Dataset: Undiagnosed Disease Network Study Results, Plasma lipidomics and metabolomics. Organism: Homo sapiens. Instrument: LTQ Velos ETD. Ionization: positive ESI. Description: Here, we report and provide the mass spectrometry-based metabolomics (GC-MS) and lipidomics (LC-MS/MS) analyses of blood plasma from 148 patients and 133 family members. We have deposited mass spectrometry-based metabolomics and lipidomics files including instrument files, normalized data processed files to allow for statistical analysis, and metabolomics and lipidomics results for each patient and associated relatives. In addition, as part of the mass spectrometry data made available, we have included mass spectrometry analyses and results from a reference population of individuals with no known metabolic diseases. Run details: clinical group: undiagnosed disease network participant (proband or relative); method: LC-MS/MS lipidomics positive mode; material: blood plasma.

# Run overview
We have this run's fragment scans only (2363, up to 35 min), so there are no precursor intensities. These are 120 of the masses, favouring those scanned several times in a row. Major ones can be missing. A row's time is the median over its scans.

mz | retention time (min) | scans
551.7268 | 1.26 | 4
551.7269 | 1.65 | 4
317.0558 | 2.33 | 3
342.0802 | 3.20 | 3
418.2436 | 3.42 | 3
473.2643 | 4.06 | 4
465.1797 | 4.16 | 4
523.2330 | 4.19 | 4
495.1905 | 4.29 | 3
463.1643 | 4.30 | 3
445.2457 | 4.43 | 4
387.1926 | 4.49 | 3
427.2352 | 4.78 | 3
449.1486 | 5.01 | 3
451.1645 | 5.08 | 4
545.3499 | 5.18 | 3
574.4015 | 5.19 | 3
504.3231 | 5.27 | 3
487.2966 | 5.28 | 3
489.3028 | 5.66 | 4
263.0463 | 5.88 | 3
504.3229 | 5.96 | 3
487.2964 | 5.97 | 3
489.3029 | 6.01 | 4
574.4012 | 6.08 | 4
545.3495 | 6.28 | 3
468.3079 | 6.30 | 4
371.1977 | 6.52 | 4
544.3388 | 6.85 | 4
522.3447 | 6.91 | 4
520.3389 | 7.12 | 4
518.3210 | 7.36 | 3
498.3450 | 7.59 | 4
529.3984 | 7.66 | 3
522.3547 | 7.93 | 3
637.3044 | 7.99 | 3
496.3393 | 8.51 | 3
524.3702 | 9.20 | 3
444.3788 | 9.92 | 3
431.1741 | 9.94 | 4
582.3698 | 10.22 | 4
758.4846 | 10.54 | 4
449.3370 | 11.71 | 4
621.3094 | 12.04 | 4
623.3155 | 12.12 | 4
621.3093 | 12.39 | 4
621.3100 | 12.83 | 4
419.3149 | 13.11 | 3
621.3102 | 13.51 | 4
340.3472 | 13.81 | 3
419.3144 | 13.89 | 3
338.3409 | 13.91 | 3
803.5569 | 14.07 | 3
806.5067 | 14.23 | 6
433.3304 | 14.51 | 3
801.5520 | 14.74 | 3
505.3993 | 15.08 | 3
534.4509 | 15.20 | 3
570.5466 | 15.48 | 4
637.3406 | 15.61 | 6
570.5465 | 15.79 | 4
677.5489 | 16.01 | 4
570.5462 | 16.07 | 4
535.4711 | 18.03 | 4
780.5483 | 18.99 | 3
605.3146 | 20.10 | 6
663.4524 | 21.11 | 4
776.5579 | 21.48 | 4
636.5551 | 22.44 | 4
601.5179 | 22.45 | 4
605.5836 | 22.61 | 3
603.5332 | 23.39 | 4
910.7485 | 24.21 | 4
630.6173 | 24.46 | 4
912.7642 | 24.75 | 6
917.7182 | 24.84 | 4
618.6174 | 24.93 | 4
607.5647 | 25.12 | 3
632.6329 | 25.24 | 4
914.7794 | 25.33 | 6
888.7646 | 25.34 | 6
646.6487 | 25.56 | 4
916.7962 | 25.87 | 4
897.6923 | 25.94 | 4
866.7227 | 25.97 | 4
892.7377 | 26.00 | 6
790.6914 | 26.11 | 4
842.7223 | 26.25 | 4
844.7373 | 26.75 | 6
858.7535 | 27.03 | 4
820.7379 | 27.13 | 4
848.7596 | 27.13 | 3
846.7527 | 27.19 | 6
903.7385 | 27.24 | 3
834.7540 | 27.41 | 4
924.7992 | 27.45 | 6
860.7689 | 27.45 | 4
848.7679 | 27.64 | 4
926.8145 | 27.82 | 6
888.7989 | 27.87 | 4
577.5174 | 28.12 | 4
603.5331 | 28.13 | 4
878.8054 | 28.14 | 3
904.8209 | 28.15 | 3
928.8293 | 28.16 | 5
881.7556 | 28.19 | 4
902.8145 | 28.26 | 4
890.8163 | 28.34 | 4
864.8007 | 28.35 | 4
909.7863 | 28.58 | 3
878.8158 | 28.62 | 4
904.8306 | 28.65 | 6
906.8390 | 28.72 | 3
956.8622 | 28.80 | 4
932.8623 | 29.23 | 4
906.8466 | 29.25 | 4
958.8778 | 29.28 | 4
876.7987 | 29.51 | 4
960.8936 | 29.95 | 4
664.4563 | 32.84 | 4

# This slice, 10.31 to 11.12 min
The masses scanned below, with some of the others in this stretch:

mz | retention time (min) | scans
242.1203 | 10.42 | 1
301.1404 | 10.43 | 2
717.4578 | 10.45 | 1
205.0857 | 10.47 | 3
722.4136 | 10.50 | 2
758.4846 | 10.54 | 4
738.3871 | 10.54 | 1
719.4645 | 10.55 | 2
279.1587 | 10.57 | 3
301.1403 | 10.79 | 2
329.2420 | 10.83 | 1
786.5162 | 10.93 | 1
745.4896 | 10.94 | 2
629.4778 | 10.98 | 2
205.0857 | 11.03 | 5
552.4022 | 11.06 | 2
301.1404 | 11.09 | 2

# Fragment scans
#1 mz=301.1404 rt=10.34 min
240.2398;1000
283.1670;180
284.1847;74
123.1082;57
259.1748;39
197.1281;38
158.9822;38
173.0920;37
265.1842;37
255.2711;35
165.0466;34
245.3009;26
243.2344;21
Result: Best ion formula, uncertain: C16H22NaO4+. A better scan would help confirm this.

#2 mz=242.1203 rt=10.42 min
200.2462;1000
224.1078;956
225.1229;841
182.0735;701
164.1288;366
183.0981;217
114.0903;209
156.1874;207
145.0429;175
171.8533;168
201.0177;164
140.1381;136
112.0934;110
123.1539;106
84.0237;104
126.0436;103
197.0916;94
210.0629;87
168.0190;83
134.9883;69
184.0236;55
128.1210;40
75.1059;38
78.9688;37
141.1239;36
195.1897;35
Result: Best ion formula, uncertain: C12H20NO2S+. A better scan would help confirm this. Some main peaks are unassigned, so the spectrum may be mixed.

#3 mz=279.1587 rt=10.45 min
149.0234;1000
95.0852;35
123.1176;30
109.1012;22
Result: Tentatively Dibutyl phthalate, CCCCOC(=O)c1ccccc1C(=O)OCCCC or a related isomer (C16H22O4, [M+H]+). (p = 0.52).
Peaks: 149.0234 C8H5O3+

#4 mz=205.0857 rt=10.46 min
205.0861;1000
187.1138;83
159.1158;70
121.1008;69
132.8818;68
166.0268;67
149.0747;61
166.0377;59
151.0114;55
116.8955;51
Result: Best ion formula, uncertain: C12H13O3+. A better scan would help confirm this.

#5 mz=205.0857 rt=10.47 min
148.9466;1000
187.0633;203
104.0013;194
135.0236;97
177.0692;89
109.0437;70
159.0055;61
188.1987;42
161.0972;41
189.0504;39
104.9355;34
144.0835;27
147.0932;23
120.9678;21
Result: Best ion formula, uncertain: C12H13O3+. A better scan would help confirm this. Some main peaks are unassigned, so the spectrum may be mixed.

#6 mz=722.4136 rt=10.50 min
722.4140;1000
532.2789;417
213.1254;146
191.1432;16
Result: Tentatively Antioxidant TH-1790, Cc1cc(C(C)(C)C)c(O)c(C)c1Cn1c(=O)n(Cc2c(C)cc(C(C)(C)C)c(O)c2C)c(=O)n(Cc2c(C)cc(C(C)(C)C)c(O)c2C)c1=O (C42H57N3O6, [M+Na]+). (p = 0.57).
Candidates for C42H57N3O6 [M+Na]+, with the chance of each: Antioxidant TH-1790, Cc1cc(C(C)(C)C)c(O)c(C)c1Cn1c(=O)n(Cc2c(C)cc(C(C)(C)C)c(O)c2C)c(=O)n(Cc2c(C)cc(C(C)(C)C)c(O)c2C)c1=O 0.57; CCc1cc(Cn2c(=O)n(Cc3cc(CC)c(O)c(C(C)(C)C)c3)c(=O)n(Cc3cc(CC)c(O)c(C(C)(C)C)c3)c2=O)cc(C(C)(C)C)c1O 0.04; CC(C)c1cc(Cn2c(=O)n(Cc3cc(C(C)C)c(O)c(C(C)C)c3)c(=O)n(Cc3cc(C(C)C)c(O)c(C(C)C)c3)c2=O)cc(C(C)C)c1O 0.04; not listed 0.35
Peaks: 213.1254 C13H18NaO+; 722.4140 precursor

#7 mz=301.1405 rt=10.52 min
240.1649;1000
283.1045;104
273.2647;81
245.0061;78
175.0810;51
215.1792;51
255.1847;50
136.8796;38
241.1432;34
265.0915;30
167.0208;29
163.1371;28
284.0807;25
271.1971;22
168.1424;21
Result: Ion formula C16H22NaO4+; adduct and structure open. This ion alone may not settle the call.

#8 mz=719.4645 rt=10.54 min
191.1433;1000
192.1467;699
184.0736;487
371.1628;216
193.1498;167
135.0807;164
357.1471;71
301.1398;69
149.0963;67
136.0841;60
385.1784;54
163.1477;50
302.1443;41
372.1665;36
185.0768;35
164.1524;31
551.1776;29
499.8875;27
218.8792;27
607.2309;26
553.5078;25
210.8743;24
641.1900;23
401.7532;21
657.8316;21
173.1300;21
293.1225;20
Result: Low-mass fragments fit 149.0963 C10H13O+, 135.0807 C9H11O+.

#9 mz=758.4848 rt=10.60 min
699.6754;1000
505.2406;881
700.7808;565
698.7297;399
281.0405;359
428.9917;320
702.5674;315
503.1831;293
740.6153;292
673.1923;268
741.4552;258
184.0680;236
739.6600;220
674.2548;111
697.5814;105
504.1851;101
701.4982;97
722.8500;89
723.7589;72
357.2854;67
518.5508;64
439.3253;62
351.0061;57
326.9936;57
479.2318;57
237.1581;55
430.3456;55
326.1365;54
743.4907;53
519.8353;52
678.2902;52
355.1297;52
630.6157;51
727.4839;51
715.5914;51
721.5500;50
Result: Best ion formula, uncertain: C44H64N5O6+. This ion alone may not settle the call.

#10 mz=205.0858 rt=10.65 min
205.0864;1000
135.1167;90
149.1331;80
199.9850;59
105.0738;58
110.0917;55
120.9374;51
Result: Best ion formula, uncertain: C12H13O3+. A better scan would help confirm this.

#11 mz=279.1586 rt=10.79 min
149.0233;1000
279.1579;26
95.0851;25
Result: Tentatively Dibutyl phthalate, CCCCOC(=O)c1ccccc1C(=O)OCCCC or a related isomer (C16H22O4, [M+H]+). (p = 0.52). Likely class: Benzene and substituted derivatives.
Peaks: 149.0233 C8H5O3+; 279.1579 precursor

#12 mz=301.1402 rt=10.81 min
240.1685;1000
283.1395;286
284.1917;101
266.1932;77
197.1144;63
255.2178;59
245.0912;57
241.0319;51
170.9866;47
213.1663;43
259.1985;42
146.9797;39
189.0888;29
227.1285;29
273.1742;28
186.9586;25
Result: Best ion formula, uncertain: C16H22NaO4+. A better scan would help confirm this.

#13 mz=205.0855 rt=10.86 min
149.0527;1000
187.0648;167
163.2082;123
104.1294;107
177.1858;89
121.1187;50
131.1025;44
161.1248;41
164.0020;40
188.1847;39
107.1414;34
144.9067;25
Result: Best ion formula, uncertain: C12H13O3+. A better scan would help confirm this. Some main peaks are unassigned, so the spectrum may be mixed.

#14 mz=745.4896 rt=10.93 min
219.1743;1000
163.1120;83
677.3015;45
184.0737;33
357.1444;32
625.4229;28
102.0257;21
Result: Best ion formula, uncertain: C44H65N4O6+. This ion alone may not settle the call. (p = 0.61).
Peaks: 163.1120 C11H15O+; 219.1743 C15H23O+

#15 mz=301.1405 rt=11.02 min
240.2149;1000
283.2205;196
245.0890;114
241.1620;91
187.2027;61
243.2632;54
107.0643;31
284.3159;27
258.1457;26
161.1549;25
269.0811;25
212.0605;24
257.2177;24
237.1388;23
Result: Best ion formula, uncertain: C16H22NaO4+. A better scan would help confirm this.

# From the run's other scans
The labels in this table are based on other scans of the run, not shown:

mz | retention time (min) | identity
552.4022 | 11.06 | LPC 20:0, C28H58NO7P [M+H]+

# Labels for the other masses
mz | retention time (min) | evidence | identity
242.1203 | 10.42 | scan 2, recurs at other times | tentatively C12H20NO2S+ (the spectrum may be mixed) (perhaps background, or a peak's tail)
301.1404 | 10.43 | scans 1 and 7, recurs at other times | tentatively C16H22NaO4+ (perhaps background, or a peak's tail)
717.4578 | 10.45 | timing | probably [M+NH4]+ of the molecule that gives 722.4136 (tentatively Antioxidant TH-1790), usually a lab contaminant
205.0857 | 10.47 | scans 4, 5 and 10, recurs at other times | tentatively C12H13O3+ (perhaps background, or a peak's tail)
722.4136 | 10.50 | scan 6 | tentatively Antioxidant TH-1790, C42H57N3O6 [M+Na]+, usually a lab contaminant
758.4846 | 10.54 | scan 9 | tentatively C44H64N5O6+
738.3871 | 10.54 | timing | probably [M+K]+ of the molecule that gives 722.4136 (tentatively Antioxidant TH-1790), usually a lab contaminant
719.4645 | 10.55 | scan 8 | unknown
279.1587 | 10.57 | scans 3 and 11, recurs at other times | tentatively Dibutyl phthalate or an isomer, C16H22O4 [M+H]+, usually a lab contaminant (perhaps background, or a peak's tail)
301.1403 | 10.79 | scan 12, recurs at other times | tentatively C16H22NaO4+ (perhaps background, or a peak's tail)
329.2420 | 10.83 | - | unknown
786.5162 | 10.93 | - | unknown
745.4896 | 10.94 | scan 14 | tentatively C44H65N4O6+
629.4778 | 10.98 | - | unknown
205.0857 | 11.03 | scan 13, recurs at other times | tentatively C12H13O3+ (the spectrum may be mixed) (perhaps background, or a peak's tail)
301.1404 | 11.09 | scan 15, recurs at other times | tentatively C16H22NaO4+ (perhaps background, or a peak's tail)

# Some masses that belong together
- At 10.50 min, 3 masses probably come from one molecule, tentatively Antioxidant TH-1790 (C42H57N3O6), usually a lab contaminant: 722.4136 [M+Na]+, 717.4578 [M+NH4]+ and 738.3871 [M+K]+.